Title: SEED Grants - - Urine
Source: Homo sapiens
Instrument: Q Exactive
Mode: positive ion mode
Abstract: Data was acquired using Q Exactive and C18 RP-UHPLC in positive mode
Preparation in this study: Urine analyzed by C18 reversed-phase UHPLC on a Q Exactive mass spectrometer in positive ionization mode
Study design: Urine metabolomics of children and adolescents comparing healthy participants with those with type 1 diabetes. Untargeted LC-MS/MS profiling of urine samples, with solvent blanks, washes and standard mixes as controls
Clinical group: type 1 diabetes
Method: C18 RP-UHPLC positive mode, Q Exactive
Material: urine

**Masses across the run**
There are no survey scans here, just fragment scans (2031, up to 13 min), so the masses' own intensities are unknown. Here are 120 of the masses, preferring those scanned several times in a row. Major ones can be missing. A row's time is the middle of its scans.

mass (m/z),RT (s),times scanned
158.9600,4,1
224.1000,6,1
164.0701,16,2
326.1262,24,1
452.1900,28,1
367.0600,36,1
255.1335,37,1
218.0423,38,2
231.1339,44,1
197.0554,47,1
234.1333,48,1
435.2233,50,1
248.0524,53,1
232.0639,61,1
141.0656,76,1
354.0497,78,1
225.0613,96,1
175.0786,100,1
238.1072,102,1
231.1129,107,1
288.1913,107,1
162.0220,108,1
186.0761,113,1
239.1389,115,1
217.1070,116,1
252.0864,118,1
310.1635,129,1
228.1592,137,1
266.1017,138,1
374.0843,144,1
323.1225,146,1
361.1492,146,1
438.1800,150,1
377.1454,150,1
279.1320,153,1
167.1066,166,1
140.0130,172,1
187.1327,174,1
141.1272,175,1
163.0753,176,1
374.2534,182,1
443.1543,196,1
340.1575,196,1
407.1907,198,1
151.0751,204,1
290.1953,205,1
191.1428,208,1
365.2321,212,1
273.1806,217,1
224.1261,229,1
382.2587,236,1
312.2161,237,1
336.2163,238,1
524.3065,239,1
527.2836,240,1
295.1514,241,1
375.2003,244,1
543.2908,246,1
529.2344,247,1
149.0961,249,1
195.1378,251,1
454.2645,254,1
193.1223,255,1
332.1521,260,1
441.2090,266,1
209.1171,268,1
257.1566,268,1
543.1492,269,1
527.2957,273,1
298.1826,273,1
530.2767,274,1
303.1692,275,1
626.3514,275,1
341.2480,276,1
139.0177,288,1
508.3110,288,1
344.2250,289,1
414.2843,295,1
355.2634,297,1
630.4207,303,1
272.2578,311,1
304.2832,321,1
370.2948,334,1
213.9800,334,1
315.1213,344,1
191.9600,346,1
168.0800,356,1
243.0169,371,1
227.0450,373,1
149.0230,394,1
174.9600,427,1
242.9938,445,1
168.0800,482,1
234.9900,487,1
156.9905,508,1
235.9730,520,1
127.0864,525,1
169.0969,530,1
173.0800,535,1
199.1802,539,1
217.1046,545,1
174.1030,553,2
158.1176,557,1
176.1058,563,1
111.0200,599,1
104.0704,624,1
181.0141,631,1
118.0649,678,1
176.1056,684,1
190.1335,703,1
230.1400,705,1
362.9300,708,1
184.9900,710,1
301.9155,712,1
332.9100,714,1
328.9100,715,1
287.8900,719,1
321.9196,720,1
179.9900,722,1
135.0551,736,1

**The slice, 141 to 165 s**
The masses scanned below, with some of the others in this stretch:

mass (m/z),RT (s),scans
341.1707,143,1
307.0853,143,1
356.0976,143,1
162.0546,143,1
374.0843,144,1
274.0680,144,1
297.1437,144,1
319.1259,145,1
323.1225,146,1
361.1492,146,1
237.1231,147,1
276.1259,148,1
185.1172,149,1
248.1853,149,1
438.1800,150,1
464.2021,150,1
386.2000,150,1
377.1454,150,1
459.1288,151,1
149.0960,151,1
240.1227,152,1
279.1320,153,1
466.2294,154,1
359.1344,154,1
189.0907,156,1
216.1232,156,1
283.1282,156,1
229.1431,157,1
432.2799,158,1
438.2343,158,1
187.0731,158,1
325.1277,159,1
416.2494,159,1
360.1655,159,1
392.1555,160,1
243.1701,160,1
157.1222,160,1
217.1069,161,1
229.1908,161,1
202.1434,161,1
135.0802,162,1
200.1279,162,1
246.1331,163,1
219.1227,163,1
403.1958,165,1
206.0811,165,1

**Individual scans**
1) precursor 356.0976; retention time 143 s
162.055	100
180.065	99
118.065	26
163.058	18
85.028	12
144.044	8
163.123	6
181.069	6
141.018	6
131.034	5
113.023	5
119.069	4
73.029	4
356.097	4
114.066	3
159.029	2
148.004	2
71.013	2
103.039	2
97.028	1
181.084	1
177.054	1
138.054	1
Ion C15H18NO9+, likely [M+H]+ of C15H17NO9; structure open. (p = 0.80).
Peak assignments:
- 85.028 = C4H5O2+
- 113.023 = C5H5O3+
- 118.065 = C8H8N+
- 131.034 = C5H7O4+
- 141.018 = C6H5O4+
- 144.044 = C9H6NO+
- 162.055 = C9H8NO2+
- 180.065 = C9H10NO3+
- 356.097 = C15H18NO9+ precursor

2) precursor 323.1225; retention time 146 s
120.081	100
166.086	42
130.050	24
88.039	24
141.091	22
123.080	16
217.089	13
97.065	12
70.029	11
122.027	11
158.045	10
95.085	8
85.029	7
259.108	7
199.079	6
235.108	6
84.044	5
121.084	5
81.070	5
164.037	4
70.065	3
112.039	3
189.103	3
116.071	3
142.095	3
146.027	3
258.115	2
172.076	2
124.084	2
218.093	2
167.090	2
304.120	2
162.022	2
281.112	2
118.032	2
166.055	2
Ion C15H19N2O6+, likely [M+H]+ of C15H18N2O6; structure open. (p = 0.92).
Peak assignments:
- 70.029 = C3H4NO+
- 81.070 = C6H9+
- 84.044 = C4H6NO+
- 85.029 = C4H5O2+
- 88.039 = C3H6NO2+
- 95.085 = C7H11+
- 97.065 = C6H9O+
- 120.081 = C8H10N+
- 123.080 = C8H11O+
- 130.050 = C5H8NO3+
- 141.091 = C8H13O2+
- 158.045 = C6H8NO4+
- 166.086 = C9H12NO2+
- 235.108 = C12H15N2O3+ (loss of C3H4O3)
- 259.108 = C14H15N2O3+ (loss of CH2O2 + H2O)
Possible structures for C15H18N2O6 [M+H]+ (probability):
- 21% CC(=O)NC(CC(=O)O)C(=O)NC(Cc1ccccc1)C(=O)O (in silico)
- 79% not listed

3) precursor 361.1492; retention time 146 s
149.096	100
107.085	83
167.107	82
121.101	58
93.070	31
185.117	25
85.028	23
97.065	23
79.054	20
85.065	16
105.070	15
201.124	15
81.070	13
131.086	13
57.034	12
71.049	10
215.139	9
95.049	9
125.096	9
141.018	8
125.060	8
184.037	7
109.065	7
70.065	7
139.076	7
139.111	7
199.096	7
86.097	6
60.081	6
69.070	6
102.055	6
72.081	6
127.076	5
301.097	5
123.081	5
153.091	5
Best ion formula, uncertain: C16H25O9+. (p = 0.77).
Peak assignments:
- 57.034 = C3H5O+
- 69.070 = C5H9+
- 71.049 = C4H7O+
- 79.054 = C6H7+
- 81.070 = C6H9+
- 85.028 = C4H5O2+
- 85.065 = C5H9O+
- 93.070 = C7H9+
- 95.049 = C6H7O+
- 97.065 = C6H9O+
- 105.070 = C8H9+
- 107.085 = C8H11+
- 109.065 = C7H9O+
- 121.101 = C9H13+
- 123.081 = C8H11O+
- 125.060 = C7H9O2+
- 125.096 = C8H13O+
- 127.076 = C7H11O2+
- 131.086 = C10H11+
- 139.076 = C8H11O2+
- 139.111 = C9H15O+
- 141.018 = C6H5O4+
- 149.096 = C10H13O+
- 153.091 = C9H13O2+
- 167.107 = C10H15O2+
- 185.117 = C10H17O3+
- 199.096 = C10H15O4+

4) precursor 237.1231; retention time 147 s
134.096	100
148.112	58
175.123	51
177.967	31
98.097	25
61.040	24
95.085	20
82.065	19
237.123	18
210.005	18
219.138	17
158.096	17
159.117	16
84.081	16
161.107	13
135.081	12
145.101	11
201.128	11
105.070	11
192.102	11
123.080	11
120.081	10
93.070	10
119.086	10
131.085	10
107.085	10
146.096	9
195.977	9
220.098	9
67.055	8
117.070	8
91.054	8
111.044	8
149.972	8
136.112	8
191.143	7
Ion C12H17N2O3+, likely [M+H]+ of C12H16N2O3; structure open. (p = 0.79).
Peak assignments:
- 67.055 = C5H7+
- 82.065 = C5H8N+
- 84.081 = C5H10N+
- 91.054 = C7H7+
- 93.070 = C7H9+
- 95.085 = C7H11+
- 98.097 = C6H12N+
- 105.070 = C8H9+
- 107.085 = C8H11+
- 111.044 = C6H7O2+
- 117.070 = C9H9+
- 119.086 = C9H11+
- 120.081 = C8H10N+
- 123.080 = C8H11O+
- 131.085 = C10H11+
- 134.096 = C9H12N+
- 135.081 = C9H11O+
- 136.112 = C9H14N+
- 145.101 = C11H13+ (loss of CH4N2O3)
- 146.096 = C10H12N+ (loss of C2H5NO3)
- 148.112 = C10H14N+ (loss of C2H3NO3)
- 158.096 = C11H12N+ (loss of CH5NO3)
- 161.107 = C10H13N2+ (loss of C2H4O3)
- 175.123 = C11H15N2+ (loss of CH2O3)
- 192.102 = C11H14NO2+ (loss of CH3NO)
- 220.098 = C12H14NO3+ (loss of NH3)
- 237.123 = C12H17N2O3+ precursor

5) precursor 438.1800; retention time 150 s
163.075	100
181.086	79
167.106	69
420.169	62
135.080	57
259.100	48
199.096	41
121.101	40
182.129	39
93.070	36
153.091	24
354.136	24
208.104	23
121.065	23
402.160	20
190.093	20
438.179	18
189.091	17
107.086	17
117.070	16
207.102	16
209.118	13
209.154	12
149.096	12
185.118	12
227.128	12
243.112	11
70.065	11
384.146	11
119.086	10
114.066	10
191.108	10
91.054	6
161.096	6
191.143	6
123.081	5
Precursor loses H2O to 420.169, 2 H2O to 402.160. Formula candidates: C19H28N5O5S+ 0.63. Top candidate: [M+H]+ of C19H27N5O5S. If C19H28N5O5S+: assigned product ions: 420.169 C19H26N5O4S+, 402.160 C19H24N5O3S+, 227.128 C12H19O4+, 209.154 C13H21O2+, 209.118 C12H17O3+, 208.104 C5H14N5O4+, 207.102 C12H15O3+, 199.096 C10H15O4+, 191.143 C13H19O+, 190.093 C5H12N5O3+, 189.091 C12H13O2+, 185.118 C10H17O3+, 182.129 C9H16N3O+, 181.086 C10H13O3+, 167.106 C10H15O2+, 163.075 C10H11O2+, 161.096 C11H13O+, 153.091 C9H13O2+, 149.096 C10H13O+, 135.080 C9H11O+, 123.081 C8H11O+, 121.101 C9H13+, 121.065 C8H9O+, 119.086 C9H11+, 117.070 C9H9+, 114.066 C4H8N3O+, 107.086 C8H11+, 93.070 C7H9+, 91.054 C7H7+, 70.065 C4H8N+.

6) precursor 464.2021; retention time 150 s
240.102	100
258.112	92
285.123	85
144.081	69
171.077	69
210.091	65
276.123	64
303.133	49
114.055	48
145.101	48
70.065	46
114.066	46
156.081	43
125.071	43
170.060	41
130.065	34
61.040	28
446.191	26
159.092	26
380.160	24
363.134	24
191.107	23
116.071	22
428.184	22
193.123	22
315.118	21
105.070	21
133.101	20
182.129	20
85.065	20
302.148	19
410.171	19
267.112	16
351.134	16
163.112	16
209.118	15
Ion C22H30N3O8+, likely [M+H]+ of C22H29N3O8; structure open. (p = 0.85).
Peak assignments:
- 70.065 = C4H8N+
- 85.065 = C5H9O+
- 105.070 = C8H9+
- 114.055 = C5H8NO2+
- 114.066 = C4H8N3O+
- 116.071 = C5H10NO2+
- 125.071 = C6H9N2O+
- 130.065 = C9H8N+
- 133.101 = C10H13+
- 144.081 = C10H10N+
- 145.101 = C11H13+
- 156.081 = C11H10N+
- 159.092 = C10H11N2+
- 163.112 = C11H15O+
- 170.060 = C11H8NO+
- 171.077 = C7H11N2O3+
- 182.129 = C9H16N3O+
- 191.107 = C12H15O2+
- 193.123 = C12H17O2+
- 209.118 = C12H17O3+
- 210.091 = C14H12NO+
- 240.102 = C15H14NO2+
- 258.112 = C15H16NO3+
- 267.112 = C16H15N2O2+
- 276.123 = C15H18NO4+
- 285.123 = C16H17N2O3+
- 302.148 = C13H22N2O6+•
- 303.133 = C16H19N2O4+
- 315.118 = C13H19N2O7+
- 351.134 = C20H19N2O4+
- 363.134 = C21H19N2O4+
- 380.160 = C21H22N3O4+
- 410.171 = C22H24N3O5+ (loss of 3 H2O)
- 446.191 = C22H28N3O7+ (loss of H2O)
Possible structures for C22H29N3O8 [M+H]+ (probability):
- 8% O=C(CNC(Cc1c[nH]c2ccccc12)C(=O)N1CCCC1C(=O)O)C(O)C(O)C(O)CO (in silico)
- 3% NC(Cc1cn(C2OC(CO)C(O)C(O)C2O)c2ccccc12)C(=O)N1CCCC1C(=O)O (in silico)
- 89% not listed

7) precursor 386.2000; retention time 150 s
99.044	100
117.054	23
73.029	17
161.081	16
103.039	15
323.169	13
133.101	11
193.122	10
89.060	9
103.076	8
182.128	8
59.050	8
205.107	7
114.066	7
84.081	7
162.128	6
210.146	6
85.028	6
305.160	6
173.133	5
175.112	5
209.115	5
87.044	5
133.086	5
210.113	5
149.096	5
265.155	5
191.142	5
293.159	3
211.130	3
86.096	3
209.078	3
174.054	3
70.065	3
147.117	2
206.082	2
Ion C15H32NO10+, likely [M+NH4]+ of C15H28O10; structure open. (p = 0.90).
Peak assignments:
- 59.050 = C3H7O+
- 73.029 = C3H5O2+
- 85.028 = C4H5O2+
- 87.044 = C4H7O2+
- 89.060 = C4H9O2+
- 99.044 = C5H7O2+
- 103.039 = C4H7O3+
- 103.076 = C5H11O2+
- 117.054 = C5H9O3+
- 133.086 = C6H13O3+
- 133.101 = C10H13+
- 149.096 = C10H13O+
- 161.081 = C7H13O4+
- 162.128 = C11H16N+
- 173.133 = C13H17+
- 175.112 = C12H15O+
- 191.142 = C13H19O+
- 193.122 = C12H17O2+
- 205.107 = C9H17O5+
- 210.113 = C11H16NO3+
- 305.160 = C14H25O7+
- 323.169 = C14H27O8+ (loss of CH5NO2)

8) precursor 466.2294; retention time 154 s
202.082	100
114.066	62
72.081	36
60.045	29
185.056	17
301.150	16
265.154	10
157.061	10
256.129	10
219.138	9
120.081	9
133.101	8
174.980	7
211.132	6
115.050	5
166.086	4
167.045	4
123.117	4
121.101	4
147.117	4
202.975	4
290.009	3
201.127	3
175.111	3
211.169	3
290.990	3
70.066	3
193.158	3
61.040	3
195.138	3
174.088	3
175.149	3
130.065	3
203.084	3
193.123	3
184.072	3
Ion C21H32N5O7+, likely [M+H]+ of C21H31N5O7; structure open. (p = 0.96). Likely class: Polypeptides.
Peak assignments:
- 60.045 = C2H6NO+
- 72.081 = C4H10N+
- 114.066 = C4H8N3O+
- 115.050 = C4H7N2O2+
- 120.081 = C8H10N+
- 133.101 = C10H13+
- 157.061 = C6H9N2O3+
- 166.086 = C9H12NO2+
- 167.045 = C7H7N2O3+
- 185.056 = C7H9N2O4+
- 202.082 = C7H12N3O4+
- 211.132 = C12H19O3+
- 219.138 = C14H19O2+
- 256.129 = C11H18N3O4+
- 265.154 = C14H21N2O3+
- 301.150 = C12H21N4O5+
Possible structures for C21H31N5O7 [M+H]+ (probability):
- 22% CC(C)C(NC(=O)C(CC(N)=O)NC(=O)C(N)CO)C(=O)NC(Cc1ccccc1)C(=O)O (in silico)
- 78% not listed

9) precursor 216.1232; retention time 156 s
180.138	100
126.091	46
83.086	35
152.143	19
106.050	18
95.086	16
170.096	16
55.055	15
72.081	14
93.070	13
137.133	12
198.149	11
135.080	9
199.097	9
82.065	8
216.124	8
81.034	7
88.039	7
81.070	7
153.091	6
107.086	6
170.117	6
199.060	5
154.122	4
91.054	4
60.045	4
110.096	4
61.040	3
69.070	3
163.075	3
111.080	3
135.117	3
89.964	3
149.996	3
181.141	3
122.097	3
Ion C10H18NO4+, likely [M+H]+ of C10H17NO4; structure open.

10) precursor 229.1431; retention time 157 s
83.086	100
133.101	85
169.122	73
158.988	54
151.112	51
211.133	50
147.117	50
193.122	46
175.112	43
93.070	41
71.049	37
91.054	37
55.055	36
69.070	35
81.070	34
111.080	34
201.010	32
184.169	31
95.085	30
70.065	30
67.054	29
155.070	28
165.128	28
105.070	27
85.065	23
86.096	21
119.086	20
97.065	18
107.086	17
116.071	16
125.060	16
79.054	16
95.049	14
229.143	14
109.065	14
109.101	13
Precursor ion composition C12H21O4+; no structure assigned.
Peak assignments:
- 55.055 = C4H7+
- 67.054 = C5H7+
- 69.070 = C5H9+
- 71.049 = C4H7O+
- 79.054 = C6H7+
- 81.070 = C6H9+
- 83.086 = C6H11+
- 85.065 = C5H9O+
- 91.054 = C7H7+
- 93.070 = C7H9+
- 95.049 = C6H7O+
- 95.085 = C7H11+
- 97.065 = C6H9O+
- 105.070 = C8H9+
- 107.086 = C8H11+
- 109.065 = C7H9O+
- 109.101 = C8H13+
- 111.080 = C7H11O+
- 119.086 = C9H11+
- 125.060 = C7H9O2+
- 133.101 = C10H13+
- 147.117 = C11H15+
- 151.112 = C10H15O+ (loss of C2H6O3)
- 155.070 = C8H11O3+ (loss of C4H10O)
- 165.128 = C11H17O+ (loss of CH2O2 + H2O)
- 169.122 = C10H17O2+ (loss of C2H4O2)
- 175.112 = C12H15O+ (loss of 3 H2O)
- 193.122 = C12H17O2+ (loss of 2 H2O)
- 211.133 = C12H19O3+ (loss of H2O)
- 229.143 = C12H21O4+ precursor

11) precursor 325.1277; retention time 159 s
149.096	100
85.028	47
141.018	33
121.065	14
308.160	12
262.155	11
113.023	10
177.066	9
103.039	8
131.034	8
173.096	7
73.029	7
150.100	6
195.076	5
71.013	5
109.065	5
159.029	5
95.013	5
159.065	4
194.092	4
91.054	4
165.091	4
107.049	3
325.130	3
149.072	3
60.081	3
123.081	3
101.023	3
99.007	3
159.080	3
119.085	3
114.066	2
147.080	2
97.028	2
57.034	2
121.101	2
Ion formula C16H21O7+; adduct and structure open. (p = 0.99).
Peak assignments:
- 71.013 = C3H3O2+
- 73.029 = C3H5O2+
- 85.028 = C4H5O2+
- 95.013 = C5H3O2+
- 103.039 = C4H7O3+
- 109.065 = C7H9O+
- 113.023 = C5H5O3+
- 121.065 = C8H9O+
- 131.034 = C5H7O4+
- 141.018 = C6H5O4+
- 149.096 = C10H13O+
- 159.029 = C6H7O5+
- 159.065 = C7H11O4+
- 173.096 = C12H13O+
- 325.130 = C16H21O7+ precursor

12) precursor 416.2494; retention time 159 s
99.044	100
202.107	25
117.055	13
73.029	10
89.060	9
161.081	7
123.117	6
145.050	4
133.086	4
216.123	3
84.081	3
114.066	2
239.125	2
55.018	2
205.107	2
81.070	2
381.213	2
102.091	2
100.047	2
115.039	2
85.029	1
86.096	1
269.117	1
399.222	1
Ion formula C17H38NO10+; adduct and structure open. (p = 0.94).
Peak assignments:
- 73.029 = C3H5O2+
- 89.060 = C4H9O2+
- 99.044 = C5H7O2+
- 117.055 = C5H9O3+
- 123.117 = C9H15+
- 133.086 = C6H13O3+
- 145.050 = C6H9O4+
- 161.081 = C7H13O4+
- 202.107 = C9H16NO4+

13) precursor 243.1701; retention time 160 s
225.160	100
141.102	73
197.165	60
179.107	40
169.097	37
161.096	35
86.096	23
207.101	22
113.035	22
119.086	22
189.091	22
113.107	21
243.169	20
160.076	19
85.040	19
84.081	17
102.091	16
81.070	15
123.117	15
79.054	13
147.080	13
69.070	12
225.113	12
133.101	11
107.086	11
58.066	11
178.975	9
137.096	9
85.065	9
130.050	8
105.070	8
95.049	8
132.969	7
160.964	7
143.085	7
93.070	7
Ion C12H23N2O3+, likely [M+H]+ of C12H22N2O3; structure open. (p = 0.95).
Peak assignments:
- 58.066 = C3H8N+
- 69.070 = C5H9+
- 79.054 = C6H7+
- 81.070 = C6H9+
- 84.081 = C5H10N+
- 85.040 = C3H5N2O+
- 85.065 = C5H9O+
- 86.096 = C5H12N+
- 93.070 = C7H9+
- 95.049 = C6H7O+
- 102.091 = C5H12NO+
- 105.070 = C8H9+
- 107.086 = C8H11+
- 113.035 = C4H5N2O2+
- 113.107 = C6H13N2+
- 119.086 = C9H11+
- 123.117 = C9H15+
- 130.050 = C5H8NO3+
- 133.101 = C10H13+
- 137.096 = C9H13O+
- 141.102 = C7H13N2O+
- 143.085 = C11H11+
- 147.080 = C10H11O+
- 161.096 = C11H13O+
- 169.097 = C8H13N2O2+ (loss of C4H10O)
- 179.107 = C11H15O2+
- 197.165 = C11H21N2O+ (loss of CH2O2)
- 225.160 = C12H21N2O2+ (loss of H2O)
- 243.169 = C12H23N2O3+ precursor

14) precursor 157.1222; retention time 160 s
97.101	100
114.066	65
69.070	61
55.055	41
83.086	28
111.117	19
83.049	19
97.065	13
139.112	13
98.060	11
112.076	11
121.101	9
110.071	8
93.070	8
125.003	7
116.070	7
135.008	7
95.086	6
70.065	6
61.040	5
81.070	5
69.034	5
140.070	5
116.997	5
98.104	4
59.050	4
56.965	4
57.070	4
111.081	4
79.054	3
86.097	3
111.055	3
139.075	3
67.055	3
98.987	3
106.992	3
Ion formula C9H17O2+; adduct and structure open. (p = 1.00).
Peak assignments:
- 55.055 = C4H7+
- 57.070 = C4H9+
- 59.050 = C3H7O+ (loss of C6H10O)
- 69.034 = C4H5O+ (loss of C5H12O)
- 69.070 = C5H9+ (loss of C4H8O2)
- 81.070 = C6H9+ (loss of C3H8O2)
- 83.049 = C5H7O+ (loss of C4H10O)
- 83.086 = C6H11+ (loss of C3H6O2)
- 93.070 = C7H9+
- 95.086 = C7H11+ (loss of C2H6O2)
- 97.065 = C6H9O+ (loss of C3H8O)
- 97.101 = C7H13+ (loss of C2H4O2)
- 111.117 = C8H15+ (loss of CH2O2)
- 121.101 = C9H13+ (loss of 2 H2O)
- 139.112 = C9H15O+ (loss of H2O)

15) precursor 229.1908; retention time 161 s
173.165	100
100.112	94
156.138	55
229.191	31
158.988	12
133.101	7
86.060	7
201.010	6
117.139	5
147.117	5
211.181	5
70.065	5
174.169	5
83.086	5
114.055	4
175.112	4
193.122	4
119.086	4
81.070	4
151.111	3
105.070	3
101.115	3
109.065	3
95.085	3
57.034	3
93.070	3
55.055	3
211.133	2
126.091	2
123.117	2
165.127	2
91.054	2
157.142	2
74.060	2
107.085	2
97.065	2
Ion formula C12H25N2O2+; adduct and structure open. (p = 1.00). Likely class: Carboxylic acids and derivatives.
Peak assignments:
- 70.065 = C4H8N+
- 83.086 = C6H11+
- 86.060 = C4H8NO+
- 100.112 = C6H14N+
- 117.139 = C6H17N2+
- 133.101 = C10H13+
- 147.117 = C11H15+
- 156.138 = C9H18NO+ (loss of C3H7NO)
- 173.165 = C9H21N2O+ (loss of C3H4O)
- 211.181 = C12H23N2O+ (loss of H2O)
- 229.191 = C12H25N2O2+ precursor

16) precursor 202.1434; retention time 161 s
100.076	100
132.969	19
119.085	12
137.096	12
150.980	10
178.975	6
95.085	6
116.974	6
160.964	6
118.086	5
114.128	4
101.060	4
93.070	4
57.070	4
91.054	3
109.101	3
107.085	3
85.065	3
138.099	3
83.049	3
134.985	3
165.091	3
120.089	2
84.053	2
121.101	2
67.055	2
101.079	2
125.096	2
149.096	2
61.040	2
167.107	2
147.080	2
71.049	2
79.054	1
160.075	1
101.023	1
Ion C10H20NO3+, likely [M+H]+ of C10H19NO3; structure open. (p = 0.94).
Peak assignments:
- 95.085 = C7H11+
- 100.076 = C5H10NO+
- 101.060 = C5H9O2+
- 114.128 = C7H16N+ (loss of C3H4O3)
- 118.086 = C5H12NO2+ (loss of C5H8O)
- 119.085 = C9H11+
- 137.096 = C9H13O+

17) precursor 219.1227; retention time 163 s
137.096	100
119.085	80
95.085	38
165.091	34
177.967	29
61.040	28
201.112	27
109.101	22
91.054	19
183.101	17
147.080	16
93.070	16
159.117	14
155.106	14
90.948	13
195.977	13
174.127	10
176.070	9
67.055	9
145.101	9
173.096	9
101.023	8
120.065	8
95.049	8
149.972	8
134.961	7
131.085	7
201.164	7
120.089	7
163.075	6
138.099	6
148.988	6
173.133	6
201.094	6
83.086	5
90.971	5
Ion C10H19O5+, likely [M+H]+ of C10H18O5; structure open. (p = 0.99).
Peak assignments:
- 67.055 = C5H7+
- 83.086 = C6H11+
- 91.054 = C7H7+
- 93.070 = C7H9+
- 95.049 = C6H7O+
- 95.085 = C7H11+
- 101.023 = C4H5O3+
- 109.101 = C8H13+
- 119.085 = C9H11+
- 137.096 = C9H13O+
- 147.080 = C10H11O+
- 155.106 = C9H15O2+ (loss of CH2O2 + H2O)
- 165.091 = C10H13O2+ (loss of 3 H2O)
- 183.101 = C10H15O3+ (loss of 2 H2O)
- 201.112 = C10H17O4+ (loss of H2O)

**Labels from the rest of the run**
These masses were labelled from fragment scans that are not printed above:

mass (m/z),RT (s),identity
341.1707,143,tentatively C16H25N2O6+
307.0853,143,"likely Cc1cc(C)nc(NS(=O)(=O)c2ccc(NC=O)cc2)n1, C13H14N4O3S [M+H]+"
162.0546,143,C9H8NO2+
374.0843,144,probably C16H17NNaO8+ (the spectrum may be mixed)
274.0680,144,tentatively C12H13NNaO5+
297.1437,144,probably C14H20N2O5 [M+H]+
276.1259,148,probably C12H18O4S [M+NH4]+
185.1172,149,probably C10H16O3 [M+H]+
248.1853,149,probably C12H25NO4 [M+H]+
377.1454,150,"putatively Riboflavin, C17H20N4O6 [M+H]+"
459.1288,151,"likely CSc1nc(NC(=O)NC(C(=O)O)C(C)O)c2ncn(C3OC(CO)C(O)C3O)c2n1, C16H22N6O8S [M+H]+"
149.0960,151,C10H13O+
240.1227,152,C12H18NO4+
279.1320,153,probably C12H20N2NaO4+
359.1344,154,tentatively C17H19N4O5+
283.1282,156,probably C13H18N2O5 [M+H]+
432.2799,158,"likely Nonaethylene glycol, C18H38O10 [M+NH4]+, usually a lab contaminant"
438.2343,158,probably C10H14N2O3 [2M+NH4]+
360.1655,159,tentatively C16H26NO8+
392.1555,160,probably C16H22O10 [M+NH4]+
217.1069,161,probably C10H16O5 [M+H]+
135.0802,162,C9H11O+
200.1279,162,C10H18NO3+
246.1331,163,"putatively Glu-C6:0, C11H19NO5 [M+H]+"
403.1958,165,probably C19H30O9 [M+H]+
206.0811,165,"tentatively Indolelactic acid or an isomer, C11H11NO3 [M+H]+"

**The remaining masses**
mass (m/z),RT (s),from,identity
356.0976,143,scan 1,probably C15H17NO9 [M+H]+
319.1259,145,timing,probably [M+Na]+ of the molecule that gives 297.1437 (C14H20N2O5)
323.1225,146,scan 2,probably C15H18N2O6 [M+H]+
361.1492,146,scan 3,tentatively C16H25O9+
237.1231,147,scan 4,probably C12H16N2O3 [M+H]+
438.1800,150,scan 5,not assigned
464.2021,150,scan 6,probably C22H29N3O8 [M+H]+
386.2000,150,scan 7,probably C15H28O10 [M+NH4]+
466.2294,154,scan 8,probably C21H31N5O7 [M+H]+
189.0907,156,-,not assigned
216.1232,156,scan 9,probably C10H17NO4 [M+H]+
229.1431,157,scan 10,C12H21O4+
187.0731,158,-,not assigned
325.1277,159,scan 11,C16H21O7+
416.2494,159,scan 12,C17H38NO10+
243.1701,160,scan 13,probably C12H22N2O3 [M+H]+
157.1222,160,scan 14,C9H17O2+
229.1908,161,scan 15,C12H25N2O2+
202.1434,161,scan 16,probably C10H19NO3 [M+H]+
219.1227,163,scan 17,probably C10H18O5 [M+H]+

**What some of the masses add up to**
- At 144 s, 2 masses probably come from one molecule, C14H20N2O5: 297.1437 [M+H]+ and 319.1259 [M+Na]+.